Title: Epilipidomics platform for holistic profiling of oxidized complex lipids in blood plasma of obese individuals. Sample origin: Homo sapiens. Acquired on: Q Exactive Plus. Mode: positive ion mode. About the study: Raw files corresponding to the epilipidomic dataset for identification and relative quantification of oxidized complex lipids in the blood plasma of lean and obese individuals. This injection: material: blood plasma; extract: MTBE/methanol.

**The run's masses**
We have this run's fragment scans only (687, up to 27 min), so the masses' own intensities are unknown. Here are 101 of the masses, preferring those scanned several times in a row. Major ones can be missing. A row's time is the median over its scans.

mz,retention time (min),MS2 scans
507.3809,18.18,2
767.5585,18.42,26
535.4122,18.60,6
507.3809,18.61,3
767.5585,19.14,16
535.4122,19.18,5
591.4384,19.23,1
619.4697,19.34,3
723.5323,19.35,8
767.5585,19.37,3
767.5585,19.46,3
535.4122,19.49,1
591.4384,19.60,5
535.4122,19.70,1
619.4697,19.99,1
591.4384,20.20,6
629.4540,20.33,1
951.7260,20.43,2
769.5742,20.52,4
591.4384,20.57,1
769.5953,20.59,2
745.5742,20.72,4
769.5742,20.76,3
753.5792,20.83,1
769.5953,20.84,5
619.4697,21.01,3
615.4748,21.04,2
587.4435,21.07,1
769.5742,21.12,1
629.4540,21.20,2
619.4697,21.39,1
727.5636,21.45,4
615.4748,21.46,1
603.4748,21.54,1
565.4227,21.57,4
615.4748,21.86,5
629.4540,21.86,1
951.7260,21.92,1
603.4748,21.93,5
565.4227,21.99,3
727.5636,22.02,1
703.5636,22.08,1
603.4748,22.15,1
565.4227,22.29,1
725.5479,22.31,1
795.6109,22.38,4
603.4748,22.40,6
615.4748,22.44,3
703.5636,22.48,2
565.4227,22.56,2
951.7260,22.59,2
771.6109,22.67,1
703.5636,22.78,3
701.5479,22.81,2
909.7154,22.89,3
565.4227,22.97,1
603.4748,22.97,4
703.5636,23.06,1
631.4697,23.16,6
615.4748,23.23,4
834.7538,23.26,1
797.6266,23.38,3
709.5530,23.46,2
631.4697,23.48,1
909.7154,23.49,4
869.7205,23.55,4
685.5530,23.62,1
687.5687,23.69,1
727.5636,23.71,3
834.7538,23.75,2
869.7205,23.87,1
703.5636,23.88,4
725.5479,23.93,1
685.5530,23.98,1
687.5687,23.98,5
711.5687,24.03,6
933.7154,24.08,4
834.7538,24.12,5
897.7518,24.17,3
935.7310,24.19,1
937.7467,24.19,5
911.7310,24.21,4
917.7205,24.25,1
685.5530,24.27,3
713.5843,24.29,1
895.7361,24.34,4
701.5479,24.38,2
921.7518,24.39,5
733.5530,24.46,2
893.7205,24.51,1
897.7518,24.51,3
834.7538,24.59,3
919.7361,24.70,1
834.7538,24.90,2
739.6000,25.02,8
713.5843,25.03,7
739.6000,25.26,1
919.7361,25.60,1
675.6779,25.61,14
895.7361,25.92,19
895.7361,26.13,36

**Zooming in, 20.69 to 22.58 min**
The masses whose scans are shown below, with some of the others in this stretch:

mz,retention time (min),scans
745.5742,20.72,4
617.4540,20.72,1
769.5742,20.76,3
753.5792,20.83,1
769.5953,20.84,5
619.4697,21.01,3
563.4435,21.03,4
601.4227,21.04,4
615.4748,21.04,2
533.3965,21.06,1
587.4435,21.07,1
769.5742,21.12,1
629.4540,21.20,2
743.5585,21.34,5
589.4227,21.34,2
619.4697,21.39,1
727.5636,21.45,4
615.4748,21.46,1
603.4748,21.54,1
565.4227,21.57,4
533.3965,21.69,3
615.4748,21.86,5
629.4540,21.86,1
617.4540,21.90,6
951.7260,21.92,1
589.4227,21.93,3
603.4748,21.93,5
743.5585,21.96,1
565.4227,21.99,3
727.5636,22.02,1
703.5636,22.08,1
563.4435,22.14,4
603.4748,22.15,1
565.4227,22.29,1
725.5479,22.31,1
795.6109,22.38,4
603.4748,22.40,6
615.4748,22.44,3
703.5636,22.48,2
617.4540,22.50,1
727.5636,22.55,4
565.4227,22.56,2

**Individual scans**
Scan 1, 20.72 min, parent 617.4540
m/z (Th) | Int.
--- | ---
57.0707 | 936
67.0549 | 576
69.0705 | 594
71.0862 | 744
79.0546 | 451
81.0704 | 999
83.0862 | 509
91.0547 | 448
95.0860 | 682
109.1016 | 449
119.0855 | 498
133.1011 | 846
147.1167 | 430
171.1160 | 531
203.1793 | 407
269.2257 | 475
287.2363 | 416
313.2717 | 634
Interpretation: Fragments with one fitting formula: 109.1016 C8H13+, 95.0860 C7H11+, 91.0547 C7H7+, 83.0862 C6H11+, 81.0704 C6H9+, 79.0546 C6H7+, 71.0862 C5H11+, 69.0705 C5H9+, 67.0549 C5H7+. Often a marker: 91.0547 (benzyl or tropylium); isomers are possible.

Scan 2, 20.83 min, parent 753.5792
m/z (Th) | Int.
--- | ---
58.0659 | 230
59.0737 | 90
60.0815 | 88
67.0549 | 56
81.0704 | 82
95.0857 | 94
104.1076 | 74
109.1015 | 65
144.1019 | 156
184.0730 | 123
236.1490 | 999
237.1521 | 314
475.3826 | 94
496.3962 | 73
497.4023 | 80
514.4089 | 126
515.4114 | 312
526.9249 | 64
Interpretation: Fragments with one fitting formula: 109.1015 C8H13+, 104.1076 C5H14NO+, 95.0857 C7H11+, 81.0704 C6H9+, 67.0549 C5H7+.

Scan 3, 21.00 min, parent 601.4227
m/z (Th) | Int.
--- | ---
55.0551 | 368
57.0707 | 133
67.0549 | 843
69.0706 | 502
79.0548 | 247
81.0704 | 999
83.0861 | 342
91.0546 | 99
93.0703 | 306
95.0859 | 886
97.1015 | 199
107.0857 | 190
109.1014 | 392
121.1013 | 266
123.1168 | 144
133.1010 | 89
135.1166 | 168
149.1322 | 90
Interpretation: Fragments with one fitting formula: 109.1014 C8H13+, 107.0857 C8H11+, 97.1015 C7H13+, 95.0859 C7H11+, 93.0703 C7H9+, 91.0546 C7H7+, 83.0861 C6H11+, 81.0704 C6H9+, 79.0548 C6H7+, 69.0706 C5H9+, 67.0549 C5H7+. Candidate ion formulas, none certain: C33H62O7P+ 0.42.

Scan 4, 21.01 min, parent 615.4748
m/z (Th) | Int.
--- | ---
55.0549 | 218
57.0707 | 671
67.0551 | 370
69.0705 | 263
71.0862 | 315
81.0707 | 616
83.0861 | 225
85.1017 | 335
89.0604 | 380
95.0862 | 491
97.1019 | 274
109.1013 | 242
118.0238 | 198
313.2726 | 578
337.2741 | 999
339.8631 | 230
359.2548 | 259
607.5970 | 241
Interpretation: Fragments with one fitting formula: 109.1013 C8H13+, 97.1019 C7H13+, 95.0862 C7H11+, 89.0604 C4H9O2+, 85.1017 C6H13+, 83.0861 C6H11+, 81.0707 C6H9+, 71.0862 C5H11+, 69.0705 C5H9+. Often a marker: 89.0604 (polyethylene glycol unit); isomers are possible.

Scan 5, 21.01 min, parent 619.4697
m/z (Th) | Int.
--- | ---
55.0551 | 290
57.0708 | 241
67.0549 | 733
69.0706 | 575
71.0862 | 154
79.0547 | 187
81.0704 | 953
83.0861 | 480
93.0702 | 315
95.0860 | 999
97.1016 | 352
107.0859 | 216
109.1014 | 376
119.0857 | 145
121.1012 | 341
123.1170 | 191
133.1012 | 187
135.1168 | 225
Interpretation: Tentative composition C41H63O4+.
Annotated peaks:
55.0551: C4H7+
57.0708: C4H9+
67.0549: C5H7+
69.0706: C5H9+
71.0862: C5H11+
79.0547: C6H7+
81.0704: C6H9+
83.0861: C6H11+
93.0702: C7H9+
95.0860: C7H11+
97.1016: C7H13+
107.0859: C8H11+
109.1014: C8H13+
119.0857: C9H11+
123.1170: C9H15+
133.1012: C10H13+

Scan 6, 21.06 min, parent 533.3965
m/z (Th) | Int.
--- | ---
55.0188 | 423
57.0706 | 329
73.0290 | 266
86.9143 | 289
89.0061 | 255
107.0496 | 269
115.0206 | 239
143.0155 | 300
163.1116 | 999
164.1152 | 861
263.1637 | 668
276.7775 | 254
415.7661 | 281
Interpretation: Fragments with one fitting formula: 107.0496 C7H7O+, 73.0290 C3H5O2+, 57.0706 C4H9+.

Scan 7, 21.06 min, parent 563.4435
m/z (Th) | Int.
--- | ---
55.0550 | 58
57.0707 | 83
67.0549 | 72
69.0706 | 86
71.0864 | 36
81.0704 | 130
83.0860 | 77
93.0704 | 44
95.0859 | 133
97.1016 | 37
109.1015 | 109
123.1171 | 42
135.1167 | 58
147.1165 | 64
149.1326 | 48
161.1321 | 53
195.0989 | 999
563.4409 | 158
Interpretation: Tentative composition C36H60NaO3+.

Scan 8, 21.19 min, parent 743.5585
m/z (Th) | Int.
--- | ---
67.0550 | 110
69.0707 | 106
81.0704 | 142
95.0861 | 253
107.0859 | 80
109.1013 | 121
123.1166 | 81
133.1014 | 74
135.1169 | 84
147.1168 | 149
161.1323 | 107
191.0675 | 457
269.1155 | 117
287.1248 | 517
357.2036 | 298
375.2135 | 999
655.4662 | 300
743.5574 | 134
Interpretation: Tentative composition C47H76NaO5+.

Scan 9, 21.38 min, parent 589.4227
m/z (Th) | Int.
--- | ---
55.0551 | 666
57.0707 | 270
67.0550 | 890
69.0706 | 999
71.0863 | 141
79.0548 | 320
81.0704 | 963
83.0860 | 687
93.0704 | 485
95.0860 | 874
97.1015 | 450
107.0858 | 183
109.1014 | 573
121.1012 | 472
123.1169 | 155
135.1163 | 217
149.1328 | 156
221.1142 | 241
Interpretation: Fragments with one fitting formula: 149.1328 C11H17+, 123.1169 C9H15+, 109.1014 C8H13+, 107.0858 C8H11+, 97.1015 C7H13+, 95.0860 C7H11+, 93.0704 C7H9+, 83.0860 C6H11+, 81.0704 C6H9+, 79.0548 C6H7+, 69.0706 C5H9+.

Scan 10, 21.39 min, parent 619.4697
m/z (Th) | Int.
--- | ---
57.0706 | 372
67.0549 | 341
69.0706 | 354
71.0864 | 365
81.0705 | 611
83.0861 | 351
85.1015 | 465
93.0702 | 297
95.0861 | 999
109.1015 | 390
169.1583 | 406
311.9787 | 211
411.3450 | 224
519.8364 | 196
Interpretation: Likely the lipid PA O-31:1 (C34H67O7P, [M+H]+). A better scan would help confirm this.
Annotated peaks:
57.0706: C4H9+
67.0549: C5H7+
69.0706: C5H9+
71.0864: C5H11+
81.0705: C6H9+
83.0861: C6H11+
85.1015: C6H13+
93.0702: C7H9+
95.0861: C7H11+
109.1015: C8H13+

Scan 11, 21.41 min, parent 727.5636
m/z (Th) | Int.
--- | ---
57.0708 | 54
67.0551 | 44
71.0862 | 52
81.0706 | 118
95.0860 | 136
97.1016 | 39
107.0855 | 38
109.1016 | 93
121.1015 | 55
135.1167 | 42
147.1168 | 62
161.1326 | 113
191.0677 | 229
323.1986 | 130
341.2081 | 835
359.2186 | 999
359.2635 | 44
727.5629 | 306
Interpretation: Tentative composition C47H76NaO4+.

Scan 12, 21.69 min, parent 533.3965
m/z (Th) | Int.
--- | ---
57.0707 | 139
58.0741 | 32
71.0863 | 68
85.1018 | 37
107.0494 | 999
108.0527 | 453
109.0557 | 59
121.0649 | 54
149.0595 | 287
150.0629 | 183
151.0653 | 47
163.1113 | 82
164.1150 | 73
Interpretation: Fragments with one fitting formula: 121.0649 C8H9O+, 107.0494 C7H7O+.

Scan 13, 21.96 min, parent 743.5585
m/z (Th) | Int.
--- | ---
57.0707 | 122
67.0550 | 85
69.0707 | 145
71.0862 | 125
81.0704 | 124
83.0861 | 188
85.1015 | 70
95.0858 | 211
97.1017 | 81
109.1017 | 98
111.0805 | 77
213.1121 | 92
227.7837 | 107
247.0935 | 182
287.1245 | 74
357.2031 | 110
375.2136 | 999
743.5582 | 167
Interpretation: Fragments with one fitting formula: 111.0805 C7H11O+, 109.1017 C8H13+, 97.1017 C7H13+, 95.0858 C7H11+, 85.1015 C6H13+, 83.0861 C6H11+, 81.0704 C6H9+, 71.0862 C5H11+.

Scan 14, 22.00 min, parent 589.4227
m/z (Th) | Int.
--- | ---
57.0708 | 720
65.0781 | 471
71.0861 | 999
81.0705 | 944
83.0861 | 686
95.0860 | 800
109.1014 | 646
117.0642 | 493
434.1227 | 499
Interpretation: Tentatively the lipid PA 29:0 (C32H63O8P, [M+H-H2O]+).
Annotated peaks:
57.0708: C4H9+
71.0861: C5H11+
81.0705: C6H9+
83.0861: C6H11+
95.0860: C7H11+
109.1014: C8H13+

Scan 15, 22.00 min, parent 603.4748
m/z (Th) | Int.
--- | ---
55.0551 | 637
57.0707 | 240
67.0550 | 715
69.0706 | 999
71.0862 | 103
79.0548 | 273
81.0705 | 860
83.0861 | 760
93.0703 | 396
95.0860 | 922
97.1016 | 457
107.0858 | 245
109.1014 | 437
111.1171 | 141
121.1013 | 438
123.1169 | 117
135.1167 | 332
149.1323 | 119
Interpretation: Fragments with one fitting formula: 123.1169 C9H15+, 111.1171 C8H15+, 109.1014 C8H13+, 107.0858 C8H11+, 97.1016 C7H13+, 95.0860 C7H11+, 93.0703 C7H9+, 83.0861 C6H11+, 81.0705 C6H9+, 79.0548 C6H7+, 71.0862 C5H11+, 69.0706 C5H9+, 67.0550 C5H7+. Candidate ion formulas, none certain: C34H68O6P+ 0.48.

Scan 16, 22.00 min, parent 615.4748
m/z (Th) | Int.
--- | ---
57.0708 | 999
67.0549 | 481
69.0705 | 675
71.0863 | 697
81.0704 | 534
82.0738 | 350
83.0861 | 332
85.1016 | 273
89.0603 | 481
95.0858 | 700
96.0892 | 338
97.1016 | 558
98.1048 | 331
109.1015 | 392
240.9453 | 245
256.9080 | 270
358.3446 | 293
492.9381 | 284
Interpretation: Fragments with one fitting formula: 109.1015 C8H13+, 97.1016 C7H13+, 95.0858 C7H11+, 89.0603 C4H9O2+, 85.1016 C6H13+, 83.0861 C6H11+, 81.0704 C6H9+, 71.0863 C5H11+, 69.0705 C5H9+, 67.0549 C5H7+. Often a marker: 89.0603 (polyethylene glycol unit); isomers are possible.

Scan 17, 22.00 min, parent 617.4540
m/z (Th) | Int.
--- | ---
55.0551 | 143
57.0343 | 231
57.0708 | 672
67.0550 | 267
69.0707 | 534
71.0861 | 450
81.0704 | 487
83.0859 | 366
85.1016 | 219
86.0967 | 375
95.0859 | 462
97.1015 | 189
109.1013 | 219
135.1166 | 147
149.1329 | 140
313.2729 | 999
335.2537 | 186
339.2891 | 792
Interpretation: Fragments with one fitting formula: 149.1329 C11H17+, 109.1013 C8H13+, 97.1015 C7H13+, 95.0859 C7H11+, 86.0967 C5H12N+, 85.1016 C6H13+, 83.0859 C6H11+, 81.0704 C6H9+, 71.0861 C5H11+, 67.0550 C5H7+. Often a marker: 86.0967 (leucine or isoleucine immonium); isomers are possible.

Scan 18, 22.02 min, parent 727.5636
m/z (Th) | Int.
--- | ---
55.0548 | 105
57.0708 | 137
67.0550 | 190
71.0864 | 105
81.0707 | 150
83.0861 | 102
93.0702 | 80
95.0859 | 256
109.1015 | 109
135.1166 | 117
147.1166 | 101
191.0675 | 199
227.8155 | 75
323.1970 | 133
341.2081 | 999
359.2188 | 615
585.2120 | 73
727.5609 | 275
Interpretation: Tentative composition C47H76NaO4+.

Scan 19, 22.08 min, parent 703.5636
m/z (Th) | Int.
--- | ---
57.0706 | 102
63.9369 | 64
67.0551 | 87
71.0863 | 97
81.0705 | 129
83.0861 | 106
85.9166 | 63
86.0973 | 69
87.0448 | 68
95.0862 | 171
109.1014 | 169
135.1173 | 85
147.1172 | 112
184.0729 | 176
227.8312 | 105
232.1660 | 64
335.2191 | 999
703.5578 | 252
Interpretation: Tentative composition C45H76NaO4+.

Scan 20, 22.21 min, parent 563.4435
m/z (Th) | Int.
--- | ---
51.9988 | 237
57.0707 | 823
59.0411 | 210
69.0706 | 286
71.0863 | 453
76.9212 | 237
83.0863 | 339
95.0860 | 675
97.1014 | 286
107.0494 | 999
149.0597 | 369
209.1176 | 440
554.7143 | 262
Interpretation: Fragments with one fitting formula: 107.0494 C7H7O+, 97.1014 C7H13+, 95.0860 C7H11+, 83.0863 C6H11+, 71.0863 C5H11+, 69.0706 C5H9+.

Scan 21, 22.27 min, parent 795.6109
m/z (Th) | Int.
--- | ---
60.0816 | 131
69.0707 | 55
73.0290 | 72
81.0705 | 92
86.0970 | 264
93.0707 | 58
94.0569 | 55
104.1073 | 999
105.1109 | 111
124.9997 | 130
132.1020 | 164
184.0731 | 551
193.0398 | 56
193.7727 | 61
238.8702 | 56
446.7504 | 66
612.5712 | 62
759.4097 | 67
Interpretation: Fragments with one fitting formula: 132.1020 C6H14NO2+, 104.1073 C5H14NO+, 93.0707 C7H9+, 86.0970 C5H12N+, 81.0705 C6H9+, 73.0290 C3H5O2+. Often a marker: 104.1073 (choline); isomers are possible.

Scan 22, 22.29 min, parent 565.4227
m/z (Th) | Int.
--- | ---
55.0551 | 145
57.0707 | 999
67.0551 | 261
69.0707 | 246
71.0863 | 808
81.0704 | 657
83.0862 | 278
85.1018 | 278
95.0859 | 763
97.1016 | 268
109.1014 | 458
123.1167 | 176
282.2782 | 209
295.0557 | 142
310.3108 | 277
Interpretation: Fragments with one fitting formula: 109.1014 C8H13+, 97.1016 C7H13+, 95.0859 C7H11+, 85.1018 C6H13+, 83.0862 C6H11+, 81.0704 C6H9+, 71.0863 C5H11+.

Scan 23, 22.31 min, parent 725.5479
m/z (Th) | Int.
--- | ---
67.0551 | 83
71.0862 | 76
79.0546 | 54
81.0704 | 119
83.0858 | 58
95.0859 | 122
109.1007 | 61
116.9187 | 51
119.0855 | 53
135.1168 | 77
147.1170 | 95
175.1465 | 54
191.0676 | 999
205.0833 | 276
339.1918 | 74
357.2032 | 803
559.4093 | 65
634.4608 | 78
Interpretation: Fragments with one fitting formula: 147.1170 C11H15+, 95.0859 C7H11+, 83.0858 C6H11+, 81.0704 C6H9+, 79.0546 C6H7+, 71.0862 C5H11+.

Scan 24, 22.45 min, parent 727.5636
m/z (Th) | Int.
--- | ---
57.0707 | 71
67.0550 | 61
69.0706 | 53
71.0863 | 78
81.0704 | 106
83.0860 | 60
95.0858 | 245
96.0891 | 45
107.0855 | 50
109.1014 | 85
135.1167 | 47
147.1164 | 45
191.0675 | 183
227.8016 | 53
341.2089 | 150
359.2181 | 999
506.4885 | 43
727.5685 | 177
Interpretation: Tentative composition C47H76NaO4+.

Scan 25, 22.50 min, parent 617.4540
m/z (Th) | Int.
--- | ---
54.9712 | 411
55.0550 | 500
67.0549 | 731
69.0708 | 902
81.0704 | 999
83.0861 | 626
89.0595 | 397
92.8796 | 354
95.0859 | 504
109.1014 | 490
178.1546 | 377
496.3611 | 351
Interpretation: Tentatively the lipid PA 31:0 (C34H67O8P, [M+H-H2O]+). A better scan would help confirm this.
Annotated peaks:
55.0550: C4H7+
67.0549: C5H7+
69.0708: C5H9+
81.0704: C6H9+
83.0861: C6H11+
95.0859: C7H11+
109.1014: C8H13+

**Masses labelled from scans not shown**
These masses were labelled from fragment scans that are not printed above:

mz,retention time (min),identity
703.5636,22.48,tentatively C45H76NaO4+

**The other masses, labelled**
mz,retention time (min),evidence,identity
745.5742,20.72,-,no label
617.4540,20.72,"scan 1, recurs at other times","no label (perhaps background, or a peak's tail)"
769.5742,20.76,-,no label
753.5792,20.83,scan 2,no label
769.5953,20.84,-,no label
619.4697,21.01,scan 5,tentatively C41H63O4+
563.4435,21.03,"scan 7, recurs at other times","tentatively C36H60NaO3+ (perhaps background, or a peak's tail)"
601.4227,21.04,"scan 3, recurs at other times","no label (perhaps background, or a peak's tail)"
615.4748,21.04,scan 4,no label
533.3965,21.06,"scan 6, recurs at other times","no label (perhaps background, or a peak's tail)"
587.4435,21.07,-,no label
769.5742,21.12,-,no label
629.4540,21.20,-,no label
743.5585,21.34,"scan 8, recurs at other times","tentatively C47H76NaO5+ (perhaps background, or a peak's tail)"
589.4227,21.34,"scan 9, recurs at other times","no label (perhaps background, or a peak's tail)"
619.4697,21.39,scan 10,"likely PA O-31:1, C34H67O7P [M+H]+"
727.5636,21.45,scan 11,tentatively C47H76NaO4+
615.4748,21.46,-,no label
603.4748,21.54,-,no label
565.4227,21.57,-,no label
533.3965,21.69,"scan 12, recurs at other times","no label (perhaps background, or a peak's tail)"
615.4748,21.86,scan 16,no label
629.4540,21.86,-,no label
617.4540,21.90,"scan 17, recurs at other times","no label (perhaps background, or a peak's tail)"
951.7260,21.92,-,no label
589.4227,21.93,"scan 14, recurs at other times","tentatively PA 29:0, C32H63O8P [M+H-H2O]+ (perhaps background, or a peak's tail)"
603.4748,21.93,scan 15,no label
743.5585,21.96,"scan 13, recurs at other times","no label (perhaps background, or a peak's tail)"
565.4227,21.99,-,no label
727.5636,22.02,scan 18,tentatively C47H76NaO4+
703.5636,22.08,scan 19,tentatively C45H76NaO4+
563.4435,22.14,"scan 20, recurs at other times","no label (perhaps background, or a peak's tail)"
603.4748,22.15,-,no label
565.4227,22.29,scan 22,no label
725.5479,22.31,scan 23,no label
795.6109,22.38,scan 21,no label
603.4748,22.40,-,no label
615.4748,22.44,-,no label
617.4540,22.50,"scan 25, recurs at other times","tentatively PA 31:0, C34H67O8P [M+H-H2O]+ (perhaps background, or a peak's tail)"
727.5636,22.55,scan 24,tentatively C47H76NaO4+
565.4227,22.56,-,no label